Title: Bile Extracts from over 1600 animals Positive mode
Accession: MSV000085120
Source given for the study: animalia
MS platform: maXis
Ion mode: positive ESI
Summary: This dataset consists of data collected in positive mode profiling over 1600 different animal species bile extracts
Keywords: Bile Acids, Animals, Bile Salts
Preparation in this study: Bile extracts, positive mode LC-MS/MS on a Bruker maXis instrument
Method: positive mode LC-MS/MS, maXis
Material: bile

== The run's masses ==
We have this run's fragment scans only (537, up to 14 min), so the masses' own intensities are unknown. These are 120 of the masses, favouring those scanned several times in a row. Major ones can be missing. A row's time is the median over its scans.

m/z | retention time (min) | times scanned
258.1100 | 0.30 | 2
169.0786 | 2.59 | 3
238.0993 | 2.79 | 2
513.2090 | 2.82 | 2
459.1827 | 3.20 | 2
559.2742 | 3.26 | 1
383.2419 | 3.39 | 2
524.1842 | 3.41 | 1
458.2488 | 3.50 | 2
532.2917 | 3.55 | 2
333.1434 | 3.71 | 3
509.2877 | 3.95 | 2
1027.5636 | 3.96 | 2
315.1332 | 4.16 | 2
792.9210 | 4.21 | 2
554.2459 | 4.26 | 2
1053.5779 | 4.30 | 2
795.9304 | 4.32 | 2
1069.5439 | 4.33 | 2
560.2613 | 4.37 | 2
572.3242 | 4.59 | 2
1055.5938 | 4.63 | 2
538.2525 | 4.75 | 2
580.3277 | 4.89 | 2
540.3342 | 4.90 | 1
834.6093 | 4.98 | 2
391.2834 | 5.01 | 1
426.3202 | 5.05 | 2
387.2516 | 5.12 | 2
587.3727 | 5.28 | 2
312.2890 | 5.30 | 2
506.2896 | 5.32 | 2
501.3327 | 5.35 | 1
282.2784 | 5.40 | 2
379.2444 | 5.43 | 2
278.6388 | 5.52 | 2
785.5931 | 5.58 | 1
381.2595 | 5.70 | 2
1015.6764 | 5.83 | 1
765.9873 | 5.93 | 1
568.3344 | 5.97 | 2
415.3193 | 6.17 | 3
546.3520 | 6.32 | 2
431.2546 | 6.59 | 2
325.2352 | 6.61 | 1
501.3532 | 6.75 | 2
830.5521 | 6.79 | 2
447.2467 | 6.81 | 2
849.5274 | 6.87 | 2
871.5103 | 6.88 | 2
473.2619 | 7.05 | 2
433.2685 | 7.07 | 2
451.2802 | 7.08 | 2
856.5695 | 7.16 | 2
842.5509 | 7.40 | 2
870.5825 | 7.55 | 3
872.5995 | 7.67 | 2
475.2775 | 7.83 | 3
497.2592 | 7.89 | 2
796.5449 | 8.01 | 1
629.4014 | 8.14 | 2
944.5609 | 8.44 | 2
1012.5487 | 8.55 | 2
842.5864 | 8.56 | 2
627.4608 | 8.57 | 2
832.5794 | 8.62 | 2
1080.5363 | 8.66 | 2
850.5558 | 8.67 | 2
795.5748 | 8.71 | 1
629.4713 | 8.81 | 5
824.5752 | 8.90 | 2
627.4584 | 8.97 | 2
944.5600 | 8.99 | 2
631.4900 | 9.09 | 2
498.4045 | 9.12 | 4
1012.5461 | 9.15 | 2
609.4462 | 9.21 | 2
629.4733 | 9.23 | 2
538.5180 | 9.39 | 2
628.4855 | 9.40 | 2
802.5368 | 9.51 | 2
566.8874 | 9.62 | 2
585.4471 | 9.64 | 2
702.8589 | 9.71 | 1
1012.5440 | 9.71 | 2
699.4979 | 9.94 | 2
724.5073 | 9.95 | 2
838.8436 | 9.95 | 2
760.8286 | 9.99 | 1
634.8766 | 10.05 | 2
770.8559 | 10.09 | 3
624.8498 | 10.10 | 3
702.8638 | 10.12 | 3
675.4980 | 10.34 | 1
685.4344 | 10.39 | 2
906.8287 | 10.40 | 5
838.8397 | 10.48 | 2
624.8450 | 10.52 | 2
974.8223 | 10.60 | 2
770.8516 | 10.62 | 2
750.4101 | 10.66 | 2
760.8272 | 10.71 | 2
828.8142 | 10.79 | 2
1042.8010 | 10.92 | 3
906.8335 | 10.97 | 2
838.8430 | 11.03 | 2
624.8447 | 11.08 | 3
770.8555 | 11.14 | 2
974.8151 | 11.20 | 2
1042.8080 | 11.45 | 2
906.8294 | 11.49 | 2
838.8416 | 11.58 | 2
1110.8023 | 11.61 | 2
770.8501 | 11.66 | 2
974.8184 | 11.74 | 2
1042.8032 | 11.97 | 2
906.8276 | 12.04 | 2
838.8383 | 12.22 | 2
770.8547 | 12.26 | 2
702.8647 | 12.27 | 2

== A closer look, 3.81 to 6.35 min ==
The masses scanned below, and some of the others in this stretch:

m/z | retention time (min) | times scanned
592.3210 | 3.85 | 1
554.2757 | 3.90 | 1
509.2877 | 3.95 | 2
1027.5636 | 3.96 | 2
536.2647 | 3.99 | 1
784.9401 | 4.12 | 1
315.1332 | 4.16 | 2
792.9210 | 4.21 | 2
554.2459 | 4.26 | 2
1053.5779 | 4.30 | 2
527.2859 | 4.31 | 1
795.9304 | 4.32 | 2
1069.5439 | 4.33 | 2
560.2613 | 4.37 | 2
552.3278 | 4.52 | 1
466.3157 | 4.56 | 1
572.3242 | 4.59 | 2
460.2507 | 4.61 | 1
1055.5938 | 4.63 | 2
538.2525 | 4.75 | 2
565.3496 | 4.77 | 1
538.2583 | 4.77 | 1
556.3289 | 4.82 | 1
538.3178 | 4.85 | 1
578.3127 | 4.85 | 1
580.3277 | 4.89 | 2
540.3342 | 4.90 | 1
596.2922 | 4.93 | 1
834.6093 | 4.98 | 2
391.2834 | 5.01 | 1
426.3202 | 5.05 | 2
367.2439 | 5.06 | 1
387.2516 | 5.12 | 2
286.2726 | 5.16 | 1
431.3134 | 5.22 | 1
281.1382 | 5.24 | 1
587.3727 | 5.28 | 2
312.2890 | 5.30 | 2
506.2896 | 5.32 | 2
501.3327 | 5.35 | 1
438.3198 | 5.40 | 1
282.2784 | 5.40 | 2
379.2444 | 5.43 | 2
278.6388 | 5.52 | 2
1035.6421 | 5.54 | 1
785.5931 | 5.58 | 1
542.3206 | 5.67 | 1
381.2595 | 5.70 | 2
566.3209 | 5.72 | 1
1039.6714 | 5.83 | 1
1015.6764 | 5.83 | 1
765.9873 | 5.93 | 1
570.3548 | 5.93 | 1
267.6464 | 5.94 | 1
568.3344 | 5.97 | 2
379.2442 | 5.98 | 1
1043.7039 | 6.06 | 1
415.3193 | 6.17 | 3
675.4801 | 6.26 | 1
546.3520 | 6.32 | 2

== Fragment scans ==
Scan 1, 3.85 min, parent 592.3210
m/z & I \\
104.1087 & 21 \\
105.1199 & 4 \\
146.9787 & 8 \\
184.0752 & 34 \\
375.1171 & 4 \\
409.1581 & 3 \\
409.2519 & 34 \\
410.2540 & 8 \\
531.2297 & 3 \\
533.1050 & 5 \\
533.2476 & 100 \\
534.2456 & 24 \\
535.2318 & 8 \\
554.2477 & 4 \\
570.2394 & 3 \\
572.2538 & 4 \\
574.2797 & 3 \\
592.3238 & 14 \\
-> Tentatively the lipid LPC 18:1;O3 (C26H52NO10P, [M+Na]+). This ion alone may not settle the call. Estimated probability 0.79.
Peak assignments: m/z 592.3238 C26H52NNaO10P+ precursor | m/z 534.2456 C22H42NNaO10P+ (C4H10 lost) | m/z 533.2476 C23H43NaO10P+ (C3H9N lost) | m/z 375.1171 C14H25NaO8P+ | m/z 104.1087 C5H14NO+

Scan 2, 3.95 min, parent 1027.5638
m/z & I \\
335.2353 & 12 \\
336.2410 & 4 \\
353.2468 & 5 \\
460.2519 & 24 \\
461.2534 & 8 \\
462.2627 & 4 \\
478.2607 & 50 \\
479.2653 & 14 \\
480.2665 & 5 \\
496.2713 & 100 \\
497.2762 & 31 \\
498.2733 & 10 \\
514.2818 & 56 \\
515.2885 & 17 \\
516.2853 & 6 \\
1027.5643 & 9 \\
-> Composition C52H87N2O14S2+; not identified further. Estimated probability 0.99. Class: Steroids and steroid derivatives.

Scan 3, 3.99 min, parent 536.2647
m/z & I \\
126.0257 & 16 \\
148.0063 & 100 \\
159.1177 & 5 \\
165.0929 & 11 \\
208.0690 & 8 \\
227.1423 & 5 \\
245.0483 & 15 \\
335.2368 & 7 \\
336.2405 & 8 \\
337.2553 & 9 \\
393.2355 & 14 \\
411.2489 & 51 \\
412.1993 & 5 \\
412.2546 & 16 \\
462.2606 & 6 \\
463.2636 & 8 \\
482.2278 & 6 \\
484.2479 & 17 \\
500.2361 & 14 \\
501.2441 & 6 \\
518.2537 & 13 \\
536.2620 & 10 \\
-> Ion C26H43NNaO7S+, likely [M+Na]+ of C26H43NO7S; structure open. Estimated probability 0.89. Class: Steroids and steroid derivatives.
Chance of each structure for C26H43NO7S [M+Na]+: 7-oxo-taurodeoxycholate, CC(CCC(=O)NCCS(=O)(=O)O)C1CCC2C3C(=O)CC4CC(O)CCC4(C)C3CC(O)C12C, p=0.08 | CC(CCC(=O)NCCS(=O)(=O)O)C1CCC2C3C(O)C(=O)C4CC(O)CCC4(C)C3CCC12C (in silico), p=0.05 | other, p=0.87
Peak assignments: m/z 536.2620 C26H43NNaO7S+ precursor | m/z 518.2537 C26H41NNaO6S+ (H2O lost) | m/z 412.1993 C24H30NO3S+ | m/z 411.2489 C24H36NaO4+ (C2H7NO3S lost) | m/z 165.0929 C10H13O2+ | m/z 159.1177 C12H15+

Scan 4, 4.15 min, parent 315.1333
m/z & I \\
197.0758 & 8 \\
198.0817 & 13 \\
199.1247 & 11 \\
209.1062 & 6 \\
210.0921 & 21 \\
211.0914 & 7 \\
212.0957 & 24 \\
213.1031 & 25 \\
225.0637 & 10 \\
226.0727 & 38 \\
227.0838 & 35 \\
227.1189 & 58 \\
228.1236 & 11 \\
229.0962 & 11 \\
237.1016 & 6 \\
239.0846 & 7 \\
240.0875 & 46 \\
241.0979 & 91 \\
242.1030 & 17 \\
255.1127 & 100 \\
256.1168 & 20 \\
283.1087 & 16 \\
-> Ion C17H19N2O4+, likely [M+H]+ of C17H18N2O4; structure open. Estimated probability 0.93.
Peak assignments: m/z 283.1087 C16H15N2O3+ (CH4O lost) | m/z 255.1127 C15H15N2O2+ (C2H4O2 lost) | m/z 241.0979 C14H13N2O2+ (C3H6O2 lost) | m/z 239.0846 C14H11N2O2+ (C3H8O2 lost) | m/z 237.1016 C15H13N2O+ (C2H6O3 lost) | m/z 229.0962 C13H13N2O2+ (C4H6O2 lost) | m/z 227.1189 C14H15N2O+ (C3H4O3 lost) | m/z 227.0838 C13H11N2O2+ (C4H8O2 lost) | m/z 213.1031 C13H13N2O+ (C4H6O3 lost) | m/z 210.0921 C14H12NO+ (C3H7NO3 lost) | m/z 199.1247 C13H15N2+ (C4H4O4 lost)

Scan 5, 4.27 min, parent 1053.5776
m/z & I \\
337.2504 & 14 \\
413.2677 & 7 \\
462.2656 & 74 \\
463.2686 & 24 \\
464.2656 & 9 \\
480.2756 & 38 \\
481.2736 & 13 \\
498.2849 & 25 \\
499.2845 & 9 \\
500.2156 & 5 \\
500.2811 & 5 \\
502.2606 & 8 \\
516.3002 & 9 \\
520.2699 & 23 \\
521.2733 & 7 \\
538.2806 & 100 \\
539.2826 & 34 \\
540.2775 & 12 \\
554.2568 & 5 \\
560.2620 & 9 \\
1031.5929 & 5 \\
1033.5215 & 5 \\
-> Composition C52H90N2NaO14S2+; not identified further.

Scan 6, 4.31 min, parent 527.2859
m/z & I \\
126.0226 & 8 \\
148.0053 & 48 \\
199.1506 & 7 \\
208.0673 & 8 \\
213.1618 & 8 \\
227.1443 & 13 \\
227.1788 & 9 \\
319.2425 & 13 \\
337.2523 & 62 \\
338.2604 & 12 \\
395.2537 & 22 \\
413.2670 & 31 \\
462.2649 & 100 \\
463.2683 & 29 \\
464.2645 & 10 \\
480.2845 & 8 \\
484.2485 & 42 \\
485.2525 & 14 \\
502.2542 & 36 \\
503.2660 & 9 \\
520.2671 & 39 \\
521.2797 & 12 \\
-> Composition C27H43O10+; not identified further. This scan alone may not settle the call.

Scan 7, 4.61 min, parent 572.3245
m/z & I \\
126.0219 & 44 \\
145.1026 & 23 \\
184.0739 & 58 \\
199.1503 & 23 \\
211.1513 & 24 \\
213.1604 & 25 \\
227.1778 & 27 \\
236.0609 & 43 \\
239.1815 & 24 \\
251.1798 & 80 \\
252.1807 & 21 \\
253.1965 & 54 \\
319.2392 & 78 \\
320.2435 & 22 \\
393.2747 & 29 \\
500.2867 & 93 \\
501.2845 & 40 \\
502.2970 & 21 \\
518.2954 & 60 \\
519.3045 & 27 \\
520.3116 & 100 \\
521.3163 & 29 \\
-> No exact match. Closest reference: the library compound, CC(CCC(O)C(C)C(=O)NCCS(=O)(=O)O)C1CCC2C3C(O)CC4CC(O)CCC4(C)C3CC(O)C12C ([M+H]+ 574.3408), shifted by -2.0157 (-H2). 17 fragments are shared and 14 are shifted. Likely C29H49NO8S, observed as [M+H]+. The formula is firmer than the structure.
Peak assignments: m/z 518.2954 C29H44NO5S+ (3 H2O lost) | m/z 500.2867 C29H42NO4S+ | m/z 253.1965 C19H25+ | m/z 251.1798 C19H23+ | m/z 236.0609 C8H14NO5S+ | m/z 145.1026 C11H13+ | m/z 126.0219 C2H8NO3S+

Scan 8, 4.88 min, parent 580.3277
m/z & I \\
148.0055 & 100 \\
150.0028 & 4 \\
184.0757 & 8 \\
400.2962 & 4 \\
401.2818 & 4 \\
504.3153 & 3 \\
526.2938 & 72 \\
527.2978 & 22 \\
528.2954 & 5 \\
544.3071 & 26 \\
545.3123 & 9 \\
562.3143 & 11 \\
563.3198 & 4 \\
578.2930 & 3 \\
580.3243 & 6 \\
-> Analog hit: (((3a,7a,14a)-3,7,14-trihydroxy-24-oxocholan-24-yl)amino)ethanesulfonic acid | CC(CCC(=O)NCCS(=O)(=O)O)C1CCC2(O)C3C(O)CC4CC(O)CCC4(C)C3CCC12C | [M+Na]+ | delta +42.0470 | +C3H6. (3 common, 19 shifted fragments) Formula C29H51NO7S, [M+Na]+. The link is tentative.
Peak assignments: m/z 580.3243 C29H51NNaO7S+ precursor | m/z 562.3143 C29H49NNaO6S+ (H2O lost)

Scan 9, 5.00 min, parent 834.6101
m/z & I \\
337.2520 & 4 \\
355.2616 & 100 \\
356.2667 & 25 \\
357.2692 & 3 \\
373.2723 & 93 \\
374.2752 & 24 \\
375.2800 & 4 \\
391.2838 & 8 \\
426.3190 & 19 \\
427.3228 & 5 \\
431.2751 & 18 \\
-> Composition C48H84NO10+; not identified further. Estimated probability 0.97. Class: Steroids and steroid derivatives.
Peak assignments: m/z 431.2751 C33H35+ | m/z 391.2838 C24H39O4+ | m/z 373.2723 C24H37O3+ | m/z 355.2616 C24H35O2+

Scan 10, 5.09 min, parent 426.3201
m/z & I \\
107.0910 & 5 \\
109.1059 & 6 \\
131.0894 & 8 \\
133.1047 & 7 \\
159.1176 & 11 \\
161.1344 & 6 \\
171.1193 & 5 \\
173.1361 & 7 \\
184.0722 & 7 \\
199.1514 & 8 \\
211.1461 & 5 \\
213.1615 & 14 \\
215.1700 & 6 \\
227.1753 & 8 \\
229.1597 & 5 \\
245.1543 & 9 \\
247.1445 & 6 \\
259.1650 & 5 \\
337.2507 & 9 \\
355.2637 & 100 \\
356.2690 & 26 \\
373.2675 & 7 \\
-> cholic acid, CC(CCC(=O)O)C1CCC2C3C(O)CC4CC(O)CCC4(C)C3CC(O)C12C or a close isomer (C24H40O5, [M+NH4]+). Estimated probability 0.93. Class: Steroids and steroid derivatives.
Chance of each structure for C24H40O5 [M+NH4]+: cholic acid, CC(CCC(=O)O)C1CCC2C3C(O)CC4CC(O)CCC4(C)C3CC(O)C12C, p=0.42 | Muricholic acid, CC(CCC(=O)O)C1CCC2C3C(O)C(O)C4CC(O)CCC4(C)C3CCC12C, p=0.10 | CC(CCC(=O)O)C1C(O)CC2C3C(O)CC4CCCCC4(C)C3CC(O)C21C, p=0.07 | CC(CCC(=O)O)C1CC(O)C2C3CCC4CC(O)CCC4(C)C3C(O)CC12C, p=0.05 | 1,3,12-Trihydroxycholan-24-oic acid, CC(CCC(=O)O)C1CCC2C3CCC4CC(O)CC(O)C4(C)C3CC(O)C12C, p=0.04 | other, p=0.32
Peak assignments: m/z 355.2637 C24H35O2+ | m/z 337.2507 C24H33O+ | m/z 229.1597 C16H21O+ | m/z 171.1193 C13H15+ | m/z 161.1344 C12H17+ | m/z 159.1176 C12H15+

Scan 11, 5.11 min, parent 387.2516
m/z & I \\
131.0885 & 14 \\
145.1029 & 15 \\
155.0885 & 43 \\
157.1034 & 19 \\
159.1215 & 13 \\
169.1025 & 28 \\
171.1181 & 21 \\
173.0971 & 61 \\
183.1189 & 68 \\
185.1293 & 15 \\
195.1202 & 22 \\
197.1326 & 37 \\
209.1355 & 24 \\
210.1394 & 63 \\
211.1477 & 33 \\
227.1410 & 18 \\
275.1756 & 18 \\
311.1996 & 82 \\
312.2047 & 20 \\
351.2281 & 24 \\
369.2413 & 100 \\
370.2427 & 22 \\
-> Composition C24H35O4+; not identified further. Estimated probability 1.00. Class: Steroids and steroid derivatives.
Chance of each structure: 12alpha-hydroxy-3-oxochola-4,6-dien-24-oate, CC(CCC(=O)O)C1CCC2C3C=CC4=CC(=O)CCC4(C)C3CC(O)C12C as [M+H]+, p=0.30 | 7alpha,12alpha-dihydroxy-3-oxochol-4-en-24-oate, CC(CCC(=O)O)C1CCC2C3C(O)CC4=CC(=O)CCC4(C)C3CC(O)C12C as [M+H-H2O]+, p=0.05 | other, p=0.65
Peak assignments: m/z 369.2413 C24H33O3+ (H2O lost) | m/z 311.1996 C21H27O2+ (C3H8O2 lost) | m/z 211.1477 C16H19+ (C8H16O4 lost) | m/z 209.1355 C16H17+ (C8H18O4 lost) | m/z 197.1326 C15H17+ (C9H18O4 lost) | m/z 183.1189 C14H15+ | m/z 173.0971 C12H13O+ | m/z 171.1181 C13H15+ | m/z 169.1025 C13H13+ | m/z 157.1034 C12H13+ | m/z 145.1029 C11H13+

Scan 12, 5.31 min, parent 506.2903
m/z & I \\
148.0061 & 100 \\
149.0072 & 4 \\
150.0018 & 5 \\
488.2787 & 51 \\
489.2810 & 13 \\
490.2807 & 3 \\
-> Ion C26H45NNaO5S+, likely [M+Na]+ of C26H45NO5S; structure open. Estimated probability 1.00. Class: Steroids and steroid derivatives.
Chance of each structure for C26H45NO5S [M+Na]+: CC(CCC(=O)NCCS(=O)(=O)O)C1CCC2C3C(O)CC4CCCCC4(C)C3CCC12C, p=0.08 | CC(CCC(=O)NCCS(=O)(=O)O)C1CCC2C3CCC4CC(O)CCC4(C)C3CC(C)C12, p=0.04 | other, p=0.88
Peak assignments: m/z 488.2787 C26H43NNaO4S+ (H2O lost) | m/z 150.0018 C7H4NOS+

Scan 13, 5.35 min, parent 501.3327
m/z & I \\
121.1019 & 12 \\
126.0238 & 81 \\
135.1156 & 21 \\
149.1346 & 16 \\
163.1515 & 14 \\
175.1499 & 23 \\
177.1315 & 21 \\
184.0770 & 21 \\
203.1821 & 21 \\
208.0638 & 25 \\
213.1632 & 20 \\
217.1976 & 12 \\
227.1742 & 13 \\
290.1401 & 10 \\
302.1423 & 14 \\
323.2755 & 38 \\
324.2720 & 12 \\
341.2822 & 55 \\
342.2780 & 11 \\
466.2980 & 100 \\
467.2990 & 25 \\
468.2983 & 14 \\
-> Elutes with scan 12, and together they fit one molecule, C26H45NO5S, as [M+Na]+ there and [M+NH4]+ here. Taurolithocholic acid, CC(CCC(=O)NCCS(=O)(=O)O)C1CCC2C3CCC4CC(O)CCC4(C)C3CCC12C or a close isomer (C26H45NO5S, [M+NH4]+). Estimated probability 0.90. Class: Steroids and steroid derivatives.
Chance of each structure for C26H45NO5S [M+NH4]+: Taurolithocholic acid, CC(CCC(=O)NCCS(=O)(=O)O)C1CCC2C3CCC4CC(O)CCC4(C)C3CCC12C, p=0.40 | CC(CCC(=O)NCCS(=O)(=O)O)C1CCC2C3CCC4CC(O)CCC4(C)C3CC(C)C12, p=0.03 | other, p=0.57
Peak assignments: m/z 466.2980 C26H44NO4S+ (H2O + NH3 lost) | m/z 302.1423 C14H24NO4S+ (C12H25NO lost) | m/z 227.1742 C12H23N2O2+ | m/z 213.1632 C16H21+ | m/z 208.0638 C7H14NO4S+ | m/z 184.0770 C12H10NO+ | m/z 177.1315 C9H21OS+ | m/z 175.1499 C13H19+ | m/z 149.1346 C11H17+ | m/z 126.0238 C2H8NO3S+ | m/z 121.1019 C9H13+

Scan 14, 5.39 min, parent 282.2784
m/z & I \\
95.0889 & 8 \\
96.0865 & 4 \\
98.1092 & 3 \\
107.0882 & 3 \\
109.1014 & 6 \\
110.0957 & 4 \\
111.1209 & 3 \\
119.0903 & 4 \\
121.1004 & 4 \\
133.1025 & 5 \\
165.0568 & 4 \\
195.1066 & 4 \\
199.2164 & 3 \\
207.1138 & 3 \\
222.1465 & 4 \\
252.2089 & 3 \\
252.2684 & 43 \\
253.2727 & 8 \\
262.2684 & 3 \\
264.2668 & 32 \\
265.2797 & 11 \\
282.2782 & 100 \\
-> Ion C18H36NO+, likely [M+H]+ of C18H35NO; structure open. Estimated probability 0.86.
Peak assignments: m/z 282.2782 C18H36NO+ precursor | m/z 252.2684 C17H34N+ (CH2O lost) | m/z 133.1025 C10H13+ | m/z 121.1004 C9H13+ | m/z 110.0957 C7H12N+ (C11H24O lost) | m/z 109.1014 C8H13+ (C10H23NO lost)

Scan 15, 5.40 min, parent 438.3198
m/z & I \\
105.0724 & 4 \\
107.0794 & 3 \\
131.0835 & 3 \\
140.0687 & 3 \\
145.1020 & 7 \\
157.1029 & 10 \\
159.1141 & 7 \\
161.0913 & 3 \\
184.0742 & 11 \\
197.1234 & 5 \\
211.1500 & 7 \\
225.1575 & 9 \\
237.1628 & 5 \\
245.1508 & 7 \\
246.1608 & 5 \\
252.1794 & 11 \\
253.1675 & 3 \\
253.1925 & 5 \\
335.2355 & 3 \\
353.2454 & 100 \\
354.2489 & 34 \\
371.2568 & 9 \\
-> Tentative composition C25H44NO5+. Estimated probability 0.54.
Chance of each structure for C25H40O5 [M+NH4]+: COC(=O)CCC(C)C1CCC2C3C(O)CC4CC(=O)CCC4(C)C3CC(O)C12C, p=0.10 | COC(=O)CCC(C)C1CCC2C3C(O)CC4CC(O)CCC4(C)C3CC(=O)C12C, p=0.07 | COC(=O)CCC(C)C1CCC2C3C(=O)CC4CC(O)CCC4(C)C3CC(O)C12C, p=0.05 | other, p=0.78
Peak assignments: m/z 371.2568 C24H35O3+ | m/z 353.2454 C24H33O2+ | m/z 252.1794 C11H26NO5+ (C14H18 lost) | m/z 237.1628 C18H21+ | m/z 211.1500 C16H19+ | m/z 157.1029 C12H13+ | m/z 145.1020 C11H13+

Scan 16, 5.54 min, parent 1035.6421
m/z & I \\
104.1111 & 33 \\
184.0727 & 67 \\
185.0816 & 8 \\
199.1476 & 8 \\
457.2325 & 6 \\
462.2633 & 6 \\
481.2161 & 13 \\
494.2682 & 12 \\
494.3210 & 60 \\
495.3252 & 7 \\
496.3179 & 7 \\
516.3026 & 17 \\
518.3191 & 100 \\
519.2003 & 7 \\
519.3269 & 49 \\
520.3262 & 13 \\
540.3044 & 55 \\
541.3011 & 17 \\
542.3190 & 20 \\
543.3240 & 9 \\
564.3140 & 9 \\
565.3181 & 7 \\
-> Tentative composition C52H97N2O14P2+. This scan alone may not settle the call.

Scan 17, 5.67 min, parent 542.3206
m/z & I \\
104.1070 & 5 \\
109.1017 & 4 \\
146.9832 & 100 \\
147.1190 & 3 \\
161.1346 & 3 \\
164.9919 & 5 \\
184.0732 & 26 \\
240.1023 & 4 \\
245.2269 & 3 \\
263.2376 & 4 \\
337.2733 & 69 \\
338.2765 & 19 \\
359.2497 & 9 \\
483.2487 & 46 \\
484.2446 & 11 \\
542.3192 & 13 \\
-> Ion C26H50NNaO7P+, likely [M+Na]+ of C26H50NO7P; structure open. Estimated probability 0.96.
Peak assignments: m/z 542.3192 C26H50NNaO7P+ precursor | m/z 484.2446 C22H40NNaO7P+ (C4H10 lost) | m/z 483.2487 C23H41NaO7P+ (C3H9N lost) | m/z 164.9919 C2H7NaO5P+ | m/z 104.1070 C5H14NO+

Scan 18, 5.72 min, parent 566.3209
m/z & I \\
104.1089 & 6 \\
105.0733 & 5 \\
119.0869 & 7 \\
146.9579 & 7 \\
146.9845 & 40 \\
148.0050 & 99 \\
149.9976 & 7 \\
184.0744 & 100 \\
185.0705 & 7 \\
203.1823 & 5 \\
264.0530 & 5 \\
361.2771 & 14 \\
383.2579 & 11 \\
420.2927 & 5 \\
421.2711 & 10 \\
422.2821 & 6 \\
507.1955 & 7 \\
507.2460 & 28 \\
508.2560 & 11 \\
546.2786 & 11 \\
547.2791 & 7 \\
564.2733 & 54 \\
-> Composition C28H50NNaO7P+; not identified further. Estimated probability 0.95. Class: Glycerophospholipids. This scan alone may not settle the call.
Peak assignments: m/z 507.2460 C25H41NaO7P+ (C3H9N lost) | m/z 361.2771 C23H37O3+ | m/z 203.1823 C15H23+ | m/z 149.9976 C3H5NO4P+ | m/z 146.9845 C4H4O4P+ | m/z 119.0869 C9H11+ | m/z 104.1089 C5H14NO+

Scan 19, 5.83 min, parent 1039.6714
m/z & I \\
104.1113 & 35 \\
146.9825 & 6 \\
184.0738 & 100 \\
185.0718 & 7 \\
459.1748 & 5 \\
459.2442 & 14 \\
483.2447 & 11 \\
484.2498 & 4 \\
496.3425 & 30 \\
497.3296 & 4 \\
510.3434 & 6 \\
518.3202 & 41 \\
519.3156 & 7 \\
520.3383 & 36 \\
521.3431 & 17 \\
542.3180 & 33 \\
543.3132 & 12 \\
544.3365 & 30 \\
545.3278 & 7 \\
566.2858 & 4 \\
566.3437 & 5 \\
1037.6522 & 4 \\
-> Tentative composition C52H101N2O14P2+. Estimated probability 0.84. Class: Glycerophospholipids.
Peak assignments: m/z 184.0738 C5H15NO4P+

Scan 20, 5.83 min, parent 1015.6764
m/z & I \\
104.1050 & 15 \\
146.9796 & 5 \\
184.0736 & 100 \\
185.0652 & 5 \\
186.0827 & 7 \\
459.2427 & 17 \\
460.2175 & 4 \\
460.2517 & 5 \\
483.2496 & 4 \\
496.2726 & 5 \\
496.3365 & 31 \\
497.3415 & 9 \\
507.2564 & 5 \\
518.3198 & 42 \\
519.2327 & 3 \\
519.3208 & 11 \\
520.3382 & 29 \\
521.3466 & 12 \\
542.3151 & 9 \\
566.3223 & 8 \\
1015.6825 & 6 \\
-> Tentatively the lipid LPC 17:1 (C25H50NO7P, [2M+H]+). This ion alone may not settle the call. Estimated probability 0.50.
Peak assignments: m/z 1015.6825 C50H101N2O14P2+ precursor | m/z 184.0736 C5H15NO4P+

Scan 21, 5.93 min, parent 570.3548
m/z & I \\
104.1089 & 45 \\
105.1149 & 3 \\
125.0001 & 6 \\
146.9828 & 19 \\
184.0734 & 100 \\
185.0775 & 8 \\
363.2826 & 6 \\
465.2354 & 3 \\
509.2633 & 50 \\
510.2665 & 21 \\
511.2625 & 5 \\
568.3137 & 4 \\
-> Ion C30H53NO7P+, likely [M+H]+ of C30H52NO7P; structure open. Estimated probability 0.88. Class: Glycerophospholipids. This scan alone may not settle the call.
Peak assignments: m/z 184.0734 C5H15NO4P+ | m/z 125.0001 C2H6O4P+ | m/z 104.1089 C5H14NO+

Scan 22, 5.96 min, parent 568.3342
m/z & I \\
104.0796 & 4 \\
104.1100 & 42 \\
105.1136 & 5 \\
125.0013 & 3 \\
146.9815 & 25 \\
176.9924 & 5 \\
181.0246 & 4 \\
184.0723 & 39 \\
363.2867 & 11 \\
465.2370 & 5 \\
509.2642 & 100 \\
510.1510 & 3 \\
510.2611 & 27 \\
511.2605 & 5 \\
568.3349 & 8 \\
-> Probably LPC 22:6, C30H50NO7P, as [M+H]+. This scan alone may not settle the call. Estimated probability 0.77.
Peak assignments: m/z 510.2611 C26H41NO7P+ (C4H10 lost) | m/z 509.2642 C27H42O7P+ (C3H9N lost) | m/z 465.2370 C25H38O6P+ (C5H13NO lost) | m/z 184.0723 C5H15NO4P+

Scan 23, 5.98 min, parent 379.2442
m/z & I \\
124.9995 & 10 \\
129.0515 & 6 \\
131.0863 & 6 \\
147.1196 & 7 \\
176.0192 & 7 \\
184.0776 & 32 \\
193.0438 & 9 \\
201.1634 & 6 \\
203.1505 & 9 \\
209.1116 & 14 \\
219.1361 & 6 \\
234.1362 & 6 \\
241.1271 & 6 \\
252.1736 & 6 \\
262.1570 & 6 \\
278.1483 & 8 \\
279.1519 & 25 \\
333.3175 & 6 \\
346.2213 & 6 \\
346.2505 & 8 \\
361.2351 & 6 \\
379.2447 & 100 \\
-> Tentative composition C20H36NaO5+. This ion alone may not settle the call.

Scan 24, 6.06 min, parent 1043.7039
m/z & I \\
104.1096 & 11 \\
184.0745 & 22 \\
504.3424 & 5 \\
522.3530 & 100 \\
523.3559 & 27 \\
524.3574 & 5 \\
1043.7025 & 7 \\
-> Composition C52H105N2O14P2+; not identified further. Some main peaks are unassigned, so the spectrum may be mixed.

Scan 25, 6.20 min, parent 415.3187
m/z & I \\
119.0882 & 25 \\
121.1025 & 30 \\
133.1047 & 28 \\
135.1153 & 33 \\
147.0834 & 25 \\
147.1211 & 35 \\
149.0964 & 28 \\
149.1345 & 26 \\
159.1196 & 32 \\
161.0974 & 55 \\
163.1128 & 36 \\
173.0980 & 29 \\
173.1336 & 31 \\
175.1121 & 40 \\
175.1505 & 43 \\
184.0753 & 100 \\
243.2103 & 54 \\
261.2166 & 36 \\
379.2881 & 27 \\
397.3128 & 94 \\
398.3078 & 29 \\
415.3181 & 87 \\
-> Mass differences fit H2O to 397.3128. Fragments with one fitting formula: 149.1345 C11H17+, 121.1025 C9H13+.

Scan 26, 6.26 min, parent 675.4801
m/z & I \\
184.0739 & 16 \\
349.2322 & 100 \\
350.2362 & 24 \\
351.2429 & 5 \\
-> Tentative composition C38H68NaO8+.

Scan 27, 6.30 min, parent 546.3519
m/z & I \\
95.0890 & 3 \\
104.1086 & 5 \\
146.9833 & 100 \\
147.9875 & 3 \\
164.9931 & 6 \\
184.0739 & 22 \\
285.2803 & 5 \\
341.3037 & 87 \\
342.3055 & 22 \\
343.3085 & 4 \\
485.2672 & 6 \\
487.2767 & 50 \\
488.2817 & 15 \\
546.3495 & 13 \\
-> Probably LPC 18:0, C26H54NO7P, as [M+Na]+. Estimated probability 0.77.
Peak assignments: m/z 546.3495 C26H54NNaO7P+ precursor | m/z 487.2767 C23H45NaO7P+ (C3H9N lost) | m/z 341.3037 C21H41O3+ | m/z 285.2803 C18H37O2+ | m/z 164.9931 C2H7NaO5P+ | m/z 104.1086 C5H14NO+

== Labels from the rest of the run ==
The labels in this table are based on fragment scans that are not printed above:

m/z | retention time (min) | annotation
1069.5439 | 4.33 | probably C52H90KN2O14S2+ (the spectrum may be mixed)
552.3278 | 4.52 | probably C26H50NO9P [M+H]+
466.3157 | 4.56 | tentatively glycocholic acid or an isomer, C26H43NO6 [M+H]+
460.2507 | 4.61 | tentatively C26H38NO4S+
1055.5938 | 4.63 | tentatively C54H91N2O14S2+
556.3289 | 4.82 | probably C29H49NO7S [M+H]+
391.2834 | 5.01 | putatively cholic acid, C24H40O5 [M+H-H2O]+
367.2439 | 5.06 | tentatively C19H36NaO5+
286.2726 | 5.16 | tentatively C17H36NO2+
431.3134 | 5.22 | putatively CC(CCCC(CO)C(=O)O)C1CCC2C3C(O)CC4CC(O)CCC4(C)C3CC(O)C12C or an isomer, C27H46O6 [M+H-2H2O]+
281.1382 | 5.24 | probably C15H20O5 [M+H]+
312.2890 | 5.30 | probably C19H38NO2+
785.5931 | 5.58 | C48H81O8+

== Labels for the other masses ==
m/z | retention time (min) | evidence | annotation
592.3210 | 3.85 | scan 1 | tentatively LPC 18:1;O3, C26H52NO10P [M+Na]+
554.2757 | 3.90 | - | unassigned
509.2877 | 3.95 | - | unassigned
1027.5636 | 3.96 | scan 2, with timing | probably [2M+H]+ of the molecule that gives 536.2647 (C26H43NO7S)
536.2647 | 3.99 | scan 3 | probably C26H43NO7S [M+Na]+
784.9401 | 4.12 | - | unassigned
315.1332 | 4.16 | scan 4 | probably C17H18N2O4 [M+H]+
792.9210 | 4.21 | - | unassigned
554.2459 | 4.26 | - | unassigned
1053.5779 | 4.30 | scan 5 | probably C52H90N2NaO14S2+
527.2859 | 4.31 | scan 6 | probably C27H43O10+
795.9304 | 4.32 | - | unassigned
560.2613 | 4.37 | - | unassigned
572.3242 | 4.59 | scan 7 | probably C29H49NO8S [M+H]+
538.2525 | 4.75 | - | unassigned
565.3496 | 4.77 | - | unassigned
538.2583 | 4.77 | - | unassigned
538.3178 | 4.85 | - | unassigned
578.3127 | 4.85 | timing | probably [M+Na]+ of the molecule that gives 556.3289 (C29H49NO7S)
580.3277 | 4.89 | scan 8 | probably C29H51NO7S [M+Na]+
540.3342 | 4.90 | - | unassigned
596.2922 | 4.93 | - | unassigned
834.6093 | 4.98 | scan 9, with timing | probably [2M+NH4]+ of the molecule that gives 426.3202 (cholic acid or an isomer)
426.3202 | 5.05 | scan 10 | cholic acid or an isomer, C24H40O5 [M+NH4]+
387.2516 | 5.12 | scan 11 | C24H35O4+
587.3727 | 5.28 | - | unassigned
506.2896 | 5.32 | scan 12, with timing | probably [M+Na]+ of the molecule that gives 501.3327 (Taurolithocholic acid or an isomer)
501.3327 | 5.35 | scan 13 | Taurolithocholic acid or an isomer, C26H45NO5S [M+NH4]+
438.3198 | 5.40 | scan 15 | tentatively C25H44NO5+
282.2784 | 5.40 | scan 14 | probably C18H35NO [M+H]+
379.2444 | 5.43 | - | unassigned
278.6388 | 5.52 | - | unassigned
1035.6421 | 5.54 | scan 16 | tentatively C52H97N2O14P2+
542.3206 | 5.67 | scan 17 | probably C26H50NO7P [M+Na]+
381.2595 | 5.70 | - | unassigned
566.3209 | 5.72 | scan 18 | probably C28H50NNaO7P+
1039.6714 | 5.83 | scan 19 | tentatively C52H101N2O14P2+
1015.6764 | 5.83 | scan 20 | tentatively LPC 17:1, C25H50NO7P [2M+H]+
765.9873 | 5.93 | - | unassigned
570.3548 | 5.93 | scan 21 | probably C30H52NO7P [M+H]+
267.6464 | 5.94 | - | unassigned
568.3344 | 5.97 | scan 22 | likely LPC 22:6, C30H50NO7P [M+H]+
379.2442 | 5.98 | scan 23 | tentatively C20H36NaO5+
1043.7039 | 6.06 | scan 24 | probably C52H105N2O14P2+ (the spectrum may be mixed)
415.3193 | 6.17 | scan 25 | unassigned
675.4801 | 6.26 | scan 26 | tentatively C38H68NaO8+
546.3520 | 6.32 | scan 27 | likely LPC 18:0, C26H54NO7P [M+Na]+

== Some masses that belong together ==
- At 3.99 min, 2 masses probably come from one molecule, C26H43NO7S: 536.2647 [M+Na]+ and 1027.5636 [2M+H]+.
- At 4.82 min, 2 masses probably come from one molecule, C29H49NO7S: 556.3289 [M+H]+ and 578.3127 [M+Na]+.
- At 5.05 min, 2 masses probably come from one molecule, cholic acid or an isomer (C24H40O5): 426.3202 [M+NH4]+ and 834.6093 [2M+NH4]+.
- At 5.35 min, 2 masses probably come from one molecule, Taurolithocholic acid or an isomer (C26H45NO5S): 501.3327 [M+NH4]+ and 506.2896 [M+Na]+.